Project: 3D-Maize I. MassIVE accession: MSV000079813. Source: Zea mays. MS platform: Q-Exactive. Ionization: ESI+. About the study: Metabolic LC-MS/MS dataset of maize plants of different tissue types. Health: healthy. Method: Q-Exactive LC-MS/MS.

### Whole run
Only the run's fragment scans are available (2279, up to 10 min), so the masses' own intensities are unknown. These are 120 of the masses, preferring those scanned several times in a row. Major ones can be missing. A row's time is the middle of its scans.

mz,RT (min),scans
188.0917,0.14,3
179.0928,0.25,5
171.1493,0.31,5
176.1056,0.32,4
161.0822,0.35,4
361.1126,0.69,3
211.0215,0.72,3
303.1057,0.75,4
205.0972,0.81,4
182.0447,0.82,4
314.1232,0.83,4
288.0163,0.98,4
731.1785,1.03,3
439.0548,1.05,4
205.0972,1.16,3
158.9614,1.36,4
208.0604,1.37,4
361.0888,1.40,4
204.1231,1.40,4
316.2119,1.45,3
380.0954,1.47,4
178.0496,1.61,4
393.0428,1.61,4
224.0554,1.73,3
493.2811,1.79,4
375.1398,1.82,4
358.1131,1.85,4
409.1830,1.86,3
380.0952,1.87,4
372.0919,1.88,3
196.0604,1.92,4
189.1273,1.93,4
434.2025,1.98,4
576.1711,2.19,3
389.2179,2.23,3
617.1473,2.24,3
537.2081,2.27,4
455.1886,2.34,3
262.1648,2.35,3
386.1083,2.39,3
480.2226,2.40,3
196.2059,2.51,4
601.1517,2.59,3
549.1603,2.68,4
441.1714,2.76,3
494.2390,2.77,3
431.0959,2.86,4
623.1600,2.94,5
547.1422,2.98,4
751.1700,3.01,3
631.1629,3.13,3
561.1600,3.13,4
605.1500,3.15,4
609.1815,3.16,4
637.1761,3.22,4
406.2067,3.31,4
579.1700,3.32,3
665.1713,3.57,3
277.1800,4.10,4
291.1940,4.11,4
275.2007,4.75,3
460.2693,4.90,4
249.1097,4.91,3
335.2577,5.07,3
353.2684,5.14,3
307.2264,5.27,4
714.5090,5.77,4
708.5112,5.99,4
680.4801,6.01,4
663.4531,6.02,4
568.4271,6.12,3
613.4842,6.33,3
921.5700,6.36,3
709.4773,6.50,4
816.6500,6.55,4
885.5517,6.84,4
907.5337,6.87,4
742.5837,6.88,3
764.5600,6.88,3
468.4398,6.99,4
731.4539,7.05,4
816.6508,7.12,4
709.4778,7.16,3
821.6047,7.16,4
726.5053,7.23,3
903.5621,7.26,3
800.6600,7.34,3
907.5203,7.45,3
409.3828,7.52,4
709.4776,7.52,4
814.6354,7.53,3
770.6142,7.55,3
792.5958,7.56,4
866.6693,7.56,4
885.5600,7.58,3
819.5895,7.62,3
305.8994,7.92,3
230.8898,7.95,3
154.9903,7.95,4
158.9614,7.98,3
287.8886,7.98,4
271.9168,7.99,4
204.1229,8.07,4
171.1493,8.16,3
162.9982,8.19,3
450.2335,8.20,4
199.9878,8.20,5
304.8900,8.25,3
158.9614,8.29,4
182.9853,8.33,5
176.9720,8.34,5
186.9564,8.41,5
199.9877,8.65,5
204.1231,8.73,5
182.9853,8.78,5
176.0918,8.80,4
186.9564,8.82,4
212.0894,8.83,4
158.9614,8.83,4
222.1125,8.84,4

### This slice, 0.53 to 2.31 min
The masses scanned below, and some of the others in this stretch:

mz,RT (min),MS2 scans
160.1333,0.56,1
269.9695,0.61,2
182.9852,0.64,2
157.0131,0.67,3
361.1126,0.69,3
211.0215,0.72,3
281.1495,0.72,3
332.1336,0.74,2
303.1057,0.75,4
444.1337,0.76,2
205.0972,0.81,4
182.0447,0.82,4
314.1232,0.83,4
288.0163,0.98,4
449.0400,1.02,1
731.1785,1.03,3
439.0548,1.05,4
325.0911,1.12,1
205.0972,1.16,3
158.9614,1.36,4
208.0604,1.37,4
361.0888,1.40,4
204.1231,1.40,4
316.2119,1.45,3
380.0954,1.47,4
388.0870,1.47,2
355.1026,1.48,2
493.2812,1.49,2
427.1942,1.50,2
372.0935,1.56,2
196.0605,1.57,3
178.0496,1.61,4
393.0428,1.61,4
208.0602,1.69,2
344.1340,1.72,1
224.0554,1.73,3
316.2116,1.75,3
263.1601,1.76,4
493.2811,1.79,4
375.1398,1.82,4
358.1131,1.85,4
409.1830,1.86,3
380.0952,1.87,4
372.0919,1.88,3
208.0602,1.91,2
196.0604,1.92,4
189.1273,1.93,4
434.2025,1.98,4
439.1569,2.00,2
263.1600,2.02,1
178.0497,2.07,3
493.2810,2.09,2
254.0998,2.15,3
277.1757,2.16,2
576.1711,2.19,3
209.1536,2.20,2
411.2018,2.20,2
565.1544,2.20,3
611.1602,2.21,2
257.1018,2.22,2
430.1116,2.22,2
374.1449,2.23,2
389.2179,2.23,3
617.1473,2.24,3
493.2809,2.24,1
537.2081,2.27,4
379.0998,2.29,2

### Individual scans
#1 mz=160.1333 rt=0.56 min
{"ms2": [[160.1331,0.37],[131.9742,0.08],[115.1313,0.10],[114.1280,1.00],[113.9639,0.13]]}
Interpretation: Composition C8H18NO2+; not identified further. Confidence 1.00. Class: Carboxylic acids and derivatives.
Assigned peaks: 114.1280 C7H16N+ (CH2O2 lost); 160.1331 C8H18NO2+ (precursor)

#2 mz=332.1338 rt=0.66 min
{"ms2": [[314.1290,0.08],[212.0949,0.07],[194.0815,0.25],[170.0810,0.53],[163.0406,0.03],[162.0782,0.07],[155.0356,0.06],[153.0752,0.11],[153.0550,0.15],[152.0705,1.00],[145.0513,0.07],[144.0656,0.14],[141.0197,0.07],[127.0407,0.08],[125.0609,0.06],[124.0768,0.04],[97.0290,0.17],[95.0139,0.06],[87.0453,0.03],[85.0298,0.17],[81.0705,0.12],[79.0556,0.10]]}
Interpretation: C14H22NO8+; most likely C14H21NO8 as [M+H]+. No structure assigned. Confidence 0.96.
Assigned peaks: 81.0705 C6H9+; 95.0139 C5H3O2+; 97.0290 C5H5O2+; 125.0609 C7H9O2+; 144.0656 C6H10NO3+; 152.0705 C8H10NO2+; 153.0550 C8H9O3+; 170.0810 C8H12NO3+; 194.0815 C10H12NO3+

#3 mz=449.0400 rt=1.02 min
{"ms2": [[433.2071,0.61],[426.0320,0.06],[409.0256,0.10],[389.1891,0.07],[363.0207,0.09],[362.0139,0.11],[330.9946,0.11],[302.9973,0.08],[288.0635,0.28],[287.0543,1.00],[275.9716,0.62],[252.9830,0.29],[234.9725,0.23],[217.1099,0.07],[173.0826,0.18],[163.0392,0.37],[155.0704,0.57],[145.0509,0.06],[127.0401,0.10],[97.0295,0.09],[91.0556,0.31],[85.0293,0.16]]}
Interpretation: Low-mass fragments fit 173.0826 C9H9N4+, 155.0704 C8H11O3+, 85.0293 C4H5O2+.

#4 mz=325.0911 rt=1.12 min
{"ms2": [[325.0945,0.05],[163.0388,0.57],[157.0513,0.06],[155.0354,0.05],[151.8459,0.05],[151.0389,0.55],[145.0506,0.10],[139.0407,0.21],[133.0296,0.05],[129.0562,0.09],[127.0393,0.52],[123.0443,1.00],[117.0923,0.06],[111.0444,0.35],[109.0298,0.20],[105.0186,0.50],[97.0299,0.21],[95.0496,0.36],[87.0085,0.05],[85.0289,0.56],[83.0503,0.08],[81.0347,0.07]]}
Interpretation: Composition C15H17O8+; not identified further. Confidence 0.91.
Assigned peaks: 85.0289 C4H5O2+; 87.0085 C3H3O3+; 95.0496 C6H7O+; 105.0186 C3H5O4+; 111.0444 C6H7O2+; 123.0443 C7H7O2+; 127.0393 C6H7O3+; 133.0296 C8H5O2+; 145.0506 C6H9O4+; 151.0389 C8H7O3+; 163.0388 C9H7O3+; 325.0945 C15H17O8+ (precursor)

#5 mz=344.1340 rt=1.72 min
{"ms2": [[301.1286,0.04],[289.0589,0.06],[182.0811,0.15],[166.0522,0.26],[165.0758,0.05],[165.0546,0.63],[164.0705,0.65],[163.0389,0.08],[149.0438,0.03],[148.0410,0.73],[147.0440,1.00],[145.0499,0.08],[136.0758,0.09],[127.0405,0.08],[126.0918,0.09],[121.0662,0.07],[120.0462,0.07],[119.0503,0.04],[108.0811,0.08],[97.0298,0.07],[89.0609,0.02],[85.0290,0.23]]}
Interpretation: Composition C15H22NO8+; not identified further. Confidence 0.99.
Assigned peaks: 85.0290 C4H5O2+; 119.0503 C8H7O+; 145.0499 C6H9O4+; 147.0440 C9H7O2+; 163.0389 C9H7O3+; 164.0705 C9H10NO2+; 165.0546 C9H9O3+; 182.0811 C9H12NO3+; 301.1286 C14H21O7+ (HNCO lost)

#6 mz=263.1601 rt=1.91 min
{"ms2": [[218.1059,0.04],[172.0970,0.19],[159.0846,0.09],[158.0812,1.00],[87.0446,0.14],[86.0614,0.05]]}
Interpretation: Tentative composition C11H23N2O5+. Confidence 0.80.
Possible structures (probability): NCCOCCOCCNC(=O)CCCC(=O)O as [M+H]+: 6%; 2-(butanoylamino)-5-ethoxy-5-oxopentanoic acid, CCCC(=O)NC(CCC(=O)OCC)C(=O)O as [M+NH4]+: 6%; something else: 88%
Assigned peaks: 87.0446 C4H7O2+; 158.0812 C7H12NO3+; 172.0970 C8H14NO3+ (C3H9NO2 lost)

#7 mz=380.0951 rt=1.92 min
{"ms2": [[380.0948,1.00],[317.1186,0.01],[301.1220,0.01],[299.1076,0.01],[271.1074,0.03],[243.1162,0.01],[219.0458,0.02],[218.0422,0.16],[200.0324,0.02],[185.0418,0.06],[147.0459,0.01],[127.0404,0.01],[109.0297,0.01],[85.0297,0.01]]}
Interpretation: C15H19NNaO9+; most likely C15H19NO9 as [M+Na]+. No structure assigned. This scan alone may not settle the call. Confidence 0.90.
Assigned peaks: 185.0418 C6H10NaO5+; 200.0324 C9H7NNaO3+; 218.0422 C9H9NNaO4+; 380.0948 C15H19NNaO9+ (precursor)

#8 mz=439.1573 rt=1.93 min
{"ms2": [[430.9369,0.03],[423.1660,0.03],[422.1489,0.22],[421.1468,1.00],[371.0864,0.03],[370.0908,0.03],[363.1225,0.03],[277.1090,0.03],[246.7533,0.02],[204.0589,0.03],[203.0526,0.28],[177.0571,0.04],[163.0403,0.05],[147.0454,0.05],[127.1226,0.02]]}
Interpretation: C19H28NaO10+; most likely C19H28O10 as [M+Na]+. No structure assigned. This scan alone may not settle the call. Confidence 0.80.
Assigned peaks: 203.0526 C6H12NaO6+; 421.1468 C19H26NaO9+ (H2O lost)

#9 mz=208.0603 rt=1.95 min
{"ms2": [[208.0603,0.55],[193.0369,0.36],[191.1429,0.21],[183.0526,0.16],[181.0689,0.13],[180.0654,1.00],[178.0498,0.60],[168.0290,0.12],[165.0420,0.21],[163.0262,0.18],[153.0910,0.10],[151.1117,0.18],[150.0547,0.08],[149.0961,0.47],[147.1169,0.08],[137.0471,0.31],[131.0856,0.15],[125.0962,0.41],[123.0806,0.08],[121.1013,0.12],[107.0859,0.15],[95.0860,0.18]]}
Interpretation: C10H10NO4+; most likely C10H9NO4 as [M+H]+. No structure assigned. Confidence 0.75.
Assigned peaks: 137.0471 C7H7NO2+•; 150.0547 C8H8NO2+ (C2H2O2 lost); 163.0262 C8H5NO3+•; 165.0420 C8H7NO3+•; 168.0290 C7H6NO4+ (C3H4 lost); 178.0498 C9H8NO3+ (CH2O lost); 180.0654 C9H10NO3+ (CO lost); 183.0526 C8H9NO4+•; 193.0369 C9H7NO4+•; 208.0603 C10H10NO4+ (precursor)

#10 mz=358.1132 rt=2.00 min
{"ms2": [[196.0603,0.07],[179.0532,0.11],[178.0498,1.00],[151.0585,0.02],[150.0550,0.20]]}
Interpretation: Elutes with scan 7, and the two masses fit one molecule, C15H19NO9, as [M+Na]+ there and [M+H]+ here. Likely HMBOA + O-Hex, COc1ccc2c(c1)OC(OC1OC(CO)C(O)C(O)C1O)C(=O)N2 or a close isomer (C15H19NO9, [M+H]+). Confidence 0.75.
Assigned peaks: 150.0550 C8H8NO2+; 178.0498 C9H8NO3+; 196.0603 C9H10NO4+

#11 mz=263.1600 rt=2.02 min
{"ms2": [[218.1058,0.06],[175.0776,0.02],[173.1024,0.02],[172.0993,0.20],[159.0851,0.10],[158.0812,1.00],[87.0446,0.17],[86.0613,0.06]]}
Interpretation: Candidate ion formulas, none certain: C11H23N2O5+ 0.33. Low-mass fragments fit 87.0446 C4H7O2+.

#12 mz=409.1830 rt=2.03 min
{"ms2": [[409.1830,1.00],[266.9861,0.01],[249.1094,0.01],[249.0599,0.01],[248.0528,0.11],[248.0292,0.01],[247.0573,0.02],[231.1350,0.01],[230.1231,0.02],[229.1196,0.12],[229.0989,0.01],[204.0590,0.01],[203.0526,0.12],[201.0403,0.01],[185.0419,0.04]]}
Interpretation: C19H30NaO8+; most likely C19H30O8 as [M+Na]+. No structure assigned. Confidence 0.97.
Assigned peaks: 185.0419 C6H10NaO5+; 201.0403 C8H9O6+; 203.0526 C6H12NaO6+; 229.1196 C13H18NaO2+; 231.1350 C13H20NaO2+; 247.0573 C11H12NaO5+; 248.0528 C9H12O8+•; 249.0599 C9H13O8+; 249.1094 C12H18NaO4+; 409.1830 C19H30NaO8+ (precursor)

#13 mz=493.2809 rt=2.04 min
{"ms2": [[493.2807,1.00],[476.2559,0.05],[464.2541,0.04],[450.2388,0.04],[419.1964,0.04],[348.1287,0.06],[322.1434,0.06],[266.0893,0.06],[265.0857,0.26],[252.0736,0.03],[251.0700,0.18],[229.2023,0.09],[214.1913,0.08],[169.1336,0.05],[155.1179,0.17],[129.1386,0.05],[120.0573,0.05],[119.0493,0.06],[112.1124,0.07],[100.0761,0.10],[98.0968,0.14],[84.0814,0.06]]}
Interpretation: [M+H]+ of C28H36N4O4; a weak lead is O=C1C2c3cc(ccc3OC2c2ccc(O)cc2)C2CC(O)=NCCCN1CCCCNCCCN2 or something close to it. Confidence 0.51.
Possible structures for C28H36N4O4 [M+H]+ (probability): O=C1C2c3cc(ccc3OC2c2ccc(O)cc2)C2CC(O)=NCCCN1CCCCNCCCN2: 35%; O=C1CC2NCCCNCCCCN(CCCN1)C(=O)C=Cc1ccc(O)c(c1)Oc1ccc2cc1: 12%; O=C1CC2NCCCNCCCCN(CCCN1)C(=O)C1c3c(cccc32)OC1c1ccc(O)cc1: 11%; O=C1CC2NCCCCNCCCN(CCCN1)C(=O)C1c3cc2ccc3OC1c1ccc(O)cc1: 6%; something else: 36%
Assigned peaks: 84.0814 C5H10N+; 98.0968 C6H12N+; 100.0761 C5H10NO+; 112.1124 C7H14N+; 119.0493 C8H7O+; 120.0573 C8H8O+•; 129.1386 C7H17N2+; 155.1179 C8H15N2O+; 169.1336 C9H17N2O+; 214.1913 C11H24N3O+; 229.2023 C11H25N4O+; 251.0700 C16H11O3+; 265.0857 C17H13O3+; 322.1434 C20H20NO3+; 419.1964 C25H27N2O4+ (C3H10N2 lost); 450.2388 C26H32N3O4+ (C2H5N lost); 464.2541 C27H34N3O4+ (CH3N lost); 476.2559 C28H34N3O4+ (NH3 lost); 493.2807 C28H37N4O4+ (precursor)

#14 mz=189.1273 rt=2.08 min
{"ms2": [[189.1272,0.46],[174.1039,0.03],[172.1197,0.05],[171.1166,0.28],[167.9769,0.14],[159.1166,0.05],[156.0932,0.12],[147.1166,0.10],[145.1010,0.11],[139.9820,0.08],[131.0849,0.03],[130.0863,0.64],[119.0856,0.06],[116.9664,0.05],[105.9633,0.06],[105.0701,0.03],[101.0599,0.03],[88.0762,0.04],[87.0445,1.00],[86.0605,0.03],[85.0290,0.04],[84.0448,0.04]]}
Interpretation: Composition C13H17O+; not identified further. This scan alone may not settle the call. Much of the strong signal is not assigned to this ion.

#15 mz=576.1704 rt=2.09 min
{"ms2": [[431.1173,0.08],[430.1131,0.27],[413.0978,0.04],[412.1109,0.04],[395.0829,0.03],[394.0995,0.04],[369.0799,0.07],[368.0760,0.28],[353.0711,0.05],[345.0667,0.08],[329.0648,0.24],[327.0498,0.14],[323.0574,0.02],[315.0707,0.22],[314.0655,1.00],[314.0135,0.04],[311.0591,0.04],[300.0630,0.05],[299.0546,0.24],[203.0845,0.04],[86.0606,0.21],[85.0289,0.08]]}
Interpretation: Mass differences fit C6H10O4 to 430.1131. Low-mass fragments fit 86.0606 C4H8NO+, 85.0289 C4H5O2+.

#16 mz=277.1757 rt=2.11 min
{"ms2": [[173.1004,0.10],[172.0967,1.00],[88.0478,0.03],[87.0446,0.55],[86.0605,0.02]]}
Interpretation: Tentative composition C12H25N2O5+. Confidence 0.90.
Assigned peaks: 87.0446 C4H7O2+; 172.0967 C8H14NO3+

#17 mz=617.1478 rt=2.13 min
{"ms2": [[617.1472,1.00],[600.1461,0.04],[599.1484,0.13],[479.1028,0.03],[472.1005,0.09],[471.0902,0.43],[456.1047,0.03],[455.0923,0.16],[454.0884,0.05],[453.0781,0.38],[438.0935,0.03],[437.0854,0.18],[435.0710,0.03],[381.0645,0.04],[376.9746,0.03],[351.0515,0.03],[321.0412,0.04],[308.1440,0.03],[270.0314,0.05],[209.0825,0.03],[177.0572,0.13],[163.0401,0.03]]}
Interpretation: Likely 2''-O-rhamnosylisoorietin, CC1OC(OC2C(c3c(O)cc4oc(-c5ccc(O)c(O)c5)cc(=O)c4c3O)OC(CO)C(O)C2O)C(O)C(O)C1O or a close isomer (C27H30O15, [M+Na]+). Confidence 0.89.
Assigned peaks: 163.0401 C9H7O3+; 351.0515 C19H11O7+; 381.0645 C11H18NaO13+; 435.0710 C21H16NaO9+; 437.0854 C21H18NaO9+; 454.0884 C21H19NaO10+•; 471.0902 C21H20NaO11+; 617.1472 C27H30NaO15+ (precursor)

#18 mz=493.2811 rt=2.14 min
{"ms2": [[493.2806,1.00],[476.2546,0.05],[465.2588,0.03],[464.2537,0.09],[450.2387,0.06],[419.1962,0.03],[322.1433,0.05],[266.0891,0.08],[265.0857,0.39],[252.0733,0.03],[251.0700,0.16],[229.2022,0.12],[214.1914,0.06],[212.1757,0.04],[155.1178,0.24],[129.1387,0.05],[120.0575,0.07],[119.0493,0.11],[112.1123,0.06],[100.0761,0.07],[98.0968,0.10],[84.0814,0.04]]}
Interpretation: [M+H]+ of C28H36N4O4; a weak lead is O=C1C2c3cc(ccc3OC2c2ccc(O)cc2)C2CC(O)=NCCCN1CCCCNCCCN2 or something close to it. Confidence 0.52. Class: 2-arylbenzofuran flavonoids.
Possible structures for C28H36N4O4 [M+H]+ (probability): O=C1C2c3cc(ccc3OC2c2ccc(O)cc2)C2CC(O)=NCCCN1CCCCNCCCN2: 35%; O=C1CC2NCCCNCCCCN(CCCN1)C(=O)C=Cc1ccc(O)c(c1)Oc1ccc2cc1: 12%; O=C1CC2NCCCNCCCCN(CCCN1)C(=O)C1c3c(cccc32)OC1c1ccc(O)cc1: 11%; O=C1CC2NCCCCNCCCN(CCCN1)C(=O)C1c3cc2ccc3OC1c1ccc(O)cc1: 6%; something else: 36%
Assigned peaks: 84.0814 C5H10N+; 98.0968 C6H12N+; 100.0761 C5H10NO+; 112.1123 C7H14N+; 119.0493 C8H7O+; 120.0575 C8H8O+•; 129.1387 C7H17N2+; 155.1178 C8H15N2O+; 212.1757 C11H22N3O+; 214.1914 C11H24N3O+; 229.2022 C11H25N4O+; 251.0700 C16H11O3+; 265.0857 C17H13O3+; 419.1962 C25H27N2O4+ (C3H10N2 lost); 450.2387 C26H32N3O4+ (C2H5N lost); 464.2537 C27H34N3O4+ (CH3N lost); 476.2546 C28H34N3O4+ (NH3 lost); 493.2806 C28H37N4O4+ (precursor)

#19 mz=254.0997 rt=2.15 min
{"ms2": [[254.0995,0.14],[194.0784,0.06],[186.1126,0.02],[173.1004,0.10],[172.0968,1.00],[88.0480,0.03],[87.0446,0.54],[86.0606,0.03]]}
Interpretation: Tentatively 2-[acetyl(2-acetyloxyethyl)amino]ethyl acetate, CC(=O)OCCN(CCOC(C)=O)C(C)=O (C10H17NO5, [M+Na]+). Confidence 0.65. Class: Carboxylic acids and derivatives.
Possible structures for C10H17NO5 [M+Na]+ (probability): 2-[acetyl(2-acetyloxyethyl)amino]ethyl acetate, CC(=O)OCCN(CCOC(C)=O)C(C)=O: 65%; something else: 35%
Assigned peaks: 87.0446 C4H7O2+; 172.0968 C8H14NO3+ (C2H3NaO2 lost); 194.0784 C8H13NNaO3+ (C2H4O2 lost); 254.0995 C10H17NNaO5+ (precursor)

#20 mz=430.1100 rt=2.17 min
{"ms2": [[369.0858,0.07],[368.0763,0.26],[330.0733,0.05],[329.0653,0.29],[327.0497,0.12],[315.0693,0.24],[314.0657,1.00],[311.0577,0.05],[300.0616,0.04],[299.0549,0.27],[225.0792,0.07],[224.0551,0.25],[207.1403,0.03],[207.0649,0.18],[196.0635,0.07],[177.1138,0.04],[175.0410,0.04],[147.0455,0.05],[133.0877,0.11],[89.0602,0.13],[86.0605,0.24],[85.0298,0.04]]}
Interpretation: Low-mass fragments fit 89.0602 C4H9O2+, 86.0605 C4H8NO+.

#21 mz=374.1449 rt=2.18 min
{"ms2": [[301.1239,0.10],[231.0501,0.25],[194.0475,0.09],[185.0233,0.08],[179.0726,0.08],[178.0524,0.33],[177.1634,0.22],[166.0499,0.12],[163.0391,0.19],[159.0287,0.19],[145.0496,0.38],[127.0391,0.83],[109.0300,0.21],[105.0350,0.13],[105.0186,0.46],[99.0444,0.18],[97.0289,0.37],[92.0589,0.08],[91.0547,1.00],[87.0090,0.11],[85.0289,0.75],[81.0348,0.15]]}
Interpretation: [M+NH4]+ of C16H20O9; a weak lead is O=C(O)CC(=O)OCC1OC(OCc2ccccc2)C(O)C(O)C1O or something close to it. Confidence 0.53.
Assigned peaks: 85.0289 C4H5O2+; 91.0547 C7H7+; 97.0289 C5H5O2+; 99.0444 C5H7O2+; 105.0186 C3H5O4+; 127.0391 C6H7O3+; 145.0496 C6H9O4+; 159.0287 C6H7O5+; 163.0391 C9H7O3+; 166.0499 C8H8NO3+; 177.1634 C13H21+; 231.0501 C9H11O7+

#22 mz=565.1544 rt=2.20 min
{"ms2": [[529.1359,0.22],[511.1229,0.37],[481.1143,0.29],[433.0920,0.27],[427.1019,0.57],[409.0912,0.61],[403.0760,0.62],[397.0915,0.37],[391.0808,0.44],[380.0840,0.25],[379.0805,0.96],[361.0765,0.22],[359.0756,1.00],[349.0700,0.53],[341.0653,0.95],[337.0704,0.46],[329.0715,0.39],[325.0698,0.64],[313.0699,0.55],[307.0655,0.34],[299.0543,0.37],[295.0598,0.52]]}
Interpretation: C26H29O14+; most likely C26H28O14 as [M+H]+. No structure assigned. Confidence 1.00. Class: Flavonoids.
Possible structures for C26H28O14 [M+H]+ (probability): Schaftoside, O=c1cc(-c2ccc(O)cc2)oc2c(C3OCC(O)C(O)C3O)c(O)c(C3OC(CO)C(O)C(O)C3O)c(O)c12: 8%; CC1OC(c2c(O)c(C3OCC(O)C(O)C3O)c3oc(-c4ccc(O)c(O)c4)cc(=O)c3c2O)C(O)C(O)C1O: 8%; Isoschaftoside, O=c1cc(-c2ccc(O)cc2)oc2c(C3OC(CO)C(O)C(O)C3O)c(O)c(C3OCC(O)C(O)C3O)c(O)c12: 7%; CC1OC(c2c(O)c(C3OCC(O)C(O)C3O)c(O)c3c(=O)cc(-c4ccc(O)c(O)c4)oc23)C(O)C(O)C1O: 6%; CC(O)C(O)C(O)C(=O)c1c(O)c(C2OC(CO)C(O)C(O)C2O)c(O)c2c(=O)cc(-c3ccc(O)cc3)oc12: 4%; something else: 67%
Assigned peaks: 295.0598 C17H11O5+; 307.0655 C11H15O10+; 313.0699 C17H13O6+; 329.0715 C10H17O12+; 337.0704 C19H13O6+; 341.0653 C18H13O7+; 359.0756 C18H15O8+; 361.0765 C14H17O11+; 397.0915 C21H17O8+; 427.1019 C22H19O9+; 433.0920 C24H17O8+; 481.1143 C25H21O10+; 511.1229 C26H23O11+ (3 H2O lost); 529.1359 C26H25O12+ (2 H2O lost)

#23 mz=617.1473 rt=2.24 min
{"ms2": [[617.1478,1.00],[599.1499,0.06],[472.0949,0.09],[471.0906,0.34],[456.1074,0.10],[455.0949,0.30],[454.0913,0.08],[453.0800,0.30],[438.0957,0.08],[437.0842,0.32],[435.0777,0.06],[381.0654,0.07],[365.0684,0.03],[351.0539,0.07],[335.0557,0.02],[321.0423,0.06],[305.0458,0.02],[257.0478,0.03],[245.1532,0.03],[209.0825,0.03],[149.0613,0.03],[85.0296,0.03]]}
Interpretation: Likely 2''-O-rhamnosylisoorietin, CC1OC(OC2C(c3c(O)cc4oc(-c5ccc(O)c(O)c5)cc(=O)c4c3O)OC(CO)C(O)C2O)C(O)C(O)C1O or a close isomer (C27H30O15, [M+Na]+). Confidence 0.88.
Assigned peaks: 85.0296 C4H5O2+; 245.1532 C16H21O2+; 321.0423 C9H14NaO11+; 335.0557 C19H11O6+; 351.0539 C10H16NaO12+; 365.0684 C11H18NaO12+; 435.0777 C16H19O14+; 437.0842 C21H18NaO9+; 453.0800 C21H18NaO10+; 455.0949 C21H20NaO10+; 471.0906 C21H20NaO11+; 617.1478 C27H30NaO15+ (precursor)

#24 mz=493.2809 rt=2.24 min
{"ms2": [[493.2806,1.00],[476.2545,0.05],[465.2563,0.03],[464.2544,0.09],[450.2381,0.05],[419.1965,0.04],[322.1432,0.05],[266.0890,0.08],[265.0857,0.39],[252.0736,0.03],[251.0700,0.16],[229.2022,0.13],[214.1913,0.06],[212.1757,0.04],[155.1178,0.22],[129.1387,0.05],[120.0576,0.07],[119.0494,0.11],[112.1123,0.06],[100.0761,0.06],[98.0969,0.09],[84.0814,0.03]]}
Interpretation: [M+H]+ of C28H36N4O4; a weak lead is O=C1C2c3cc(ccc3OC2c2ccc(O)cc2)C2CC(O)=NCCCN1CCCCNCCCN2 or something close to it. Confidence 0.52. Class: 2-arylbenzofuran flavonoids.
Possible structures for C28H36N4O4 [M+H]+ (probability): O=C1C2c3cc(ccc3OC2c2ccc(O)cc2)C2CC(O)=NCCCN1CCCCNCCCN2: 35%; O=C1CC2NCCCNCCCCN(CCCN1)C(=O)C=Cc1ccc(O)c(c1)Oc1ccc2cc1: 12%; O=C1CC2NCCCNCCCCN(CCCN1)C(=O)C1c3c(cccc32)OC1c1ccc(O)cc1: 11%; O=C1CC2NCCCCNCCCN(CCCN1)C(=O)C1c3cc2ccc3OC1c1ccc(O)cc1: 6%; something else: 36%
Assigned peaks: 84.0814 C5H10N+; 98.0969 C6H12N+; 100.0761 C5H10NO+; 112.1123 C7H14N+; 119.0494 C8H7O+; 120.0576 C8H8O+•; 129.1387 C7H17N2+; 155.1178 C8H15N2O+; 212.1757 C11H22N3O+; 214.1913 C11H24N3O+; 229.2022 C11H25N4O+; 251.0700 C16H11O3+; 265.0857 C17H13O3+; 419.1965 C25H27N2O4+ (C3H10N2 lost); 450.2381 C26H32N3O4+ (C2H5N lost); 464.2544 C27H34N3O4+ (CH3N lost); 476.2545 C28H34N3O4+ (NH3 lost); 493.2806 C28H37N4O4+ (precursor)

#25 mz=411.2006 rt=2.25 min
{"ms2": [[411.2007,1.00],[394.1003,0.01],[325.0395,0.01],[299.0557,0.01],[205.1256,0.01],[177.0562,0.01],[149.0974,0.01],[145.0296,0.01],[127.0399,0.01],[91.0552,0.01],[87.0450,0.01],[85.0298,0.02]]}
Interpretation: Composition C19H32NaO8+; not identified further. This ion alone may not settle the call.

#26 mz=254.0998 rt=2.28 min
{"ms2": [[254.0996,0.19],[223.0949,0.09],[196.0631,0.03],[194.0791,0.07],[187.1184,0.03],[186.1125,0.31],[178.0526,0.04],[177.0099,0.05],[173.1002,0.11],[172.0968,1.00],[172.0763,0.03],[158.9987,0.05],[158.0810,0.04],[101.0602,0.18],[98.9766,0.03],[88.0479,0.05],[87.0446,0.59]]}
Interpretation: Tentatively 2-[acetyl(2-acetyloxyethyl)amino]ethyl acetate, CC(=O)OCCN(CCOC(C)=O)C(C)=O (C10H17NO5, [M+Na]+). Confidence 0.63. Class: Carboxylic acids and derivatives.
Possible structures for C10H17NO5 [M+Na]+ (probability): 2-[acetyl(2-acetyloxyethyl)amino]ethyl acetate, CC(=O)OCCN(CCOC(C)=O)C(C)=O: 63%; something else: 37%
Assigned peaks: 87.0446 C4H7O2+; 101.0602 C5H9O2+; 158.0810 C7H12NO3+ (C3H5NaO2 lost); 172.0968 C8H14NO3+ (C2H3NaO2 lost); 186.1125 C9H16NO3+ (CHNaO2 lost); 194.0791 C8H13NNaO3+ (C2H4O2 lost); 254.0996 C10H17NNaO5+ (precursor)

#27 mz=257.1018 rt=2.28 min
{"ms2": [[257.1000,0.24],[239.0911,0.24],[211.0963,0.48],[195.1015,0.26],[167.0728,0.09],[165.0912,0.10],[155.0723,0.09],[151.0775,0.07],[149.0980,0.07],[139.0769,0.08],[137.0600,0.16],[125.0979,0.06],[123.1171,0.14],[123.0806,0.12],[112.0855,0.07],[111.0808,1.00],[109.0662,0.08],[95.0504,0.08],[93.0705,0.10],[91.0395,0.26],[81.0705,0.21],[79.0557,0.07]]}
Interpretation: Composition C12H17O6+; not identified further. Confidence 0.96.
Assigned peaks: 81.0705 C6H9+; 91.0395 C3H7O3+; 93.0705 C7H9+; 111.0808 C7H11O+; 123.0806 C8H11O+; 123.1171 C9H15+; 137.0600 C8H9O2+; 165.0912 C10H13O2+ (C2H4O4 lost); 195.1015 C11H15O3+ (CH2O3 lost); 211.0963 C11H15O4+ (CH2O2 lost); 239.0911 C12H15O5+ (H2O lost); 257.1000 C12H17O6+ (precursor)

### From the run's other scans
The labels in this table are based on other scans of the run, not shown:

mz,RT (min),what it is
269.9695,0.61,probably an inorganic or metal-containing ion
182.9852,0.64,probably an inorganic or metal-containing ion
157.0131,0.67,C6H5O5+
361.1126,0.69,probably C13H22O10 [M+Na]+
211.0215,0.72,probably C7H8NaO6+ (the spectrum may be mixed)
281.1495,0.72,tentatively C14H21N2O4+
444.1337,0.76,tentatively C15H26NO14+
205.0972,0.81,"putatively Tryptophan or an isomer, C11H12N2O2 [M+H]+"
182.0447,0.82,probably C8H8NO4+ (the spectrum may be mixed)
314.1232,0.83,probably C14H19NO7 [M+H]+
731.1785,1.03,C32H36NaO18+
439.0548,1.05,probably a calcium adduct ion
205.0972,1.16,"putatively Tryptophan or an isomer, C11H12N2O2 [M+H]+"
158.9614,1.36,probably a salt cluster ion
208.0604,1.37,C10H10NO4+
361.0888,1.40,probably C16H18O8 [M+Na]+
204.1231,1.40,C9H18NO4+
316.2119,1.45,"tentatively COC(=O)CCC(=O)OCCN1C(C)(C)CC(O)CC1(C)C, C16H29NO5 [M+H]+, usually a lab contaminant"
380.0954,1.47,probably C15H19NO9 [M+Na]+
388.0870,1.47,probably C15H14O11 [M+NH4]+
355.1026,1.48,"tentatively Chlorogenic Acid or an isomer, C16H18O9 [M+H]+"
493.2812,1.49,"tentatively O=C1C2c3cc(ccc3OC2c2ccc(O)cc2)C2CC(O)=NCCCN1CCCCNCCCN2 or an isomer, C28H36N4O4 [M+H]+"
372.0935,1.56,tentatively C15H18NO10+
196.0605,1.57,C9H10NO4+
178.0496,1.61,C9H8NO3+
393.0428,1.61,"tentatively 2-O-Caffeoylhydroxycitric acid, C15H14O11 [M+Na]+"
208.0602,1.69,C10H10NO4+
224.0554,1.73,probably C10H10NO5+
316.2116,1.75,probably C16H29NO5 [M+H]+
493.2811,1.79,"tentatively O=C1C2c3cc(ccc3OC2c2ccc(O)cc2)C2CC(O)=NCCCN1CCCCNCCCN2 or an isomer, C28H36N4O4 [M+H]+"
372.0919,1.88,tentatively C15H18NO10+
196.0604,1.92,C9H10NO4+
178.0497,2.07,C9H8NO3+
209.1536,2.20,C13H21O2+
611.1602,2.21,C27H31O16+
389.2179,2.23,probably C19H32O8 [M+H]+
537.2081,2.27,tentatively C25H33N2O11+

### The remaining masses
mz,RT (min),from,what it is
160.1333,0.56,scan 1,C8H18NO2+
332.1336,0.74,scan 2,probably C14H21NO8 [M+H]+
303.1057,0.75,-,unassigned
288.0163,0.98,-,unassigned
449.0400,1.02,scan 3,unassigned
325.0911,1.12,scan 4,C15H17O8+
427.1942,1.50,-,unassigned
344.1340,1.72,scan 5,C15H22NO8+
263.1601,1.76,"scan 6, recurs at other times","tentatively C11H23N2O5+ (perhaps background, or a peak's tail)"
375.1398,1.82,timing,probably [M+NH4]+ of the molecule that gives 358.1131 (likely HMBOA + O-Hex or an isomer)
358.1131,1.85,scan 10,"likely HMBOA + O-Hex or an isomer, C15H19NO9 [M+H]+"
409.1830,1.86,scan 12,probably C19H30O8 [M+Na]+
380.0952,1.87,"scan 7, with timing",probably [M+Na]+ of the molecule that gives 358.1131 (likely HMBOA + O-Hex or an isomer)
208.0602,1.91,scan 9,probably C10H9NO4 [M+H]+
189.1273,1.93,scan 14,probably C13H17O+ (the spectrum may be mixed)
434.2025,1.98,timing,probably [M+NH4]+ of the molecule that gives 439.1569 (C19H28O10)
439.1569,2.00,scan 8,probably C19H28O10 [M+Na]+
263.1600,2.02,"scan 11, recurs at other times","unassigned (perhaps background, or a peak's tail)"
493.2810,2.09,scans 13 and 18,"tentatively O=C1C2c3cc(ccc3OC2c2ccc(O)cc2)C2CC(O)=NCCCN1CCCCNCCCN2 or an isomer, C28H36N4O4 [M+H]+"
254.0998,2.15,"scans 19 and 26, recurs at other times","tentatively 2-[acetyl(2-acetyloxyethyl)amino]ethyl acetate, C10H17NO5 [M+Na]+, usually a lab contaminant (perhaps background, or a peak's tail)"
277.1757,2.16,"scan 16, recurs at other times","tentatively C12H25N2O5+ (perhaps background, or a peak's tail)"
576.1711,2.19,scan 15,unassigned
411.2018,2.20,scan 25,probably C19H32NaO8+
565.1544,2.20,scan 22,probably C26H28O14 [M+H]+
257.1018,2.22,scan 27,C12H17O6+
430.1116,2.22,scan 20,unassigned
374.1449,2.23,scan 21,"tentatively O=C(O)CC(=O)OCC1OC(OCc2ccccc2)C(O)C(O)C1O or an isomer, C16H20O9 [M+NH4]+"
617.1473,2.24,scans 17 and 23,"likely 2''-O-rhamnosylisoorietin or an isomer, C27H30O15 [M+Na]+"
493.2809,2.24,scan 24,"tentatively O=C1C2c3cc(ccc3OC2c2ccc(O)cc2)C2CC(O)=NCCCN1CCCCNCCCN2 or an isomer, C28H36N4O4 [M+H]+"
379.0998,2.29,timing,probably [M+Na]+ of the molecule that gives 374.1449 (tentatively O=C(O)CC(=O)OCC1OC(OCc2ccccc2)C(O)C(O)C1O or an isomer)

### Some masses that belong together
- At 1.85 min, 3 masses probably come from one molecule, likely HMBOA + O-Hex or an isomer (C15H19NO9): 358.1131 [M+H]+, 380.0952 [M+Na]+ and 375.1398 [M+NH4]+.
- At 2.00 min, 2 masses probably come from one molecule, C19H28O10: 439.1569 [M+Na]+ and 434.2025 [M+NH4]+.
- At 2.23 min, 2 masses probably come from one molecule, tentatively O=C(O)CC(=O)OCC1OC(OCc2ccccc2)C(O)C(O)C1O or an isomer (C16H20O9): 374.1449 [M+NH4]+ and 379.0998 [M+Na]+.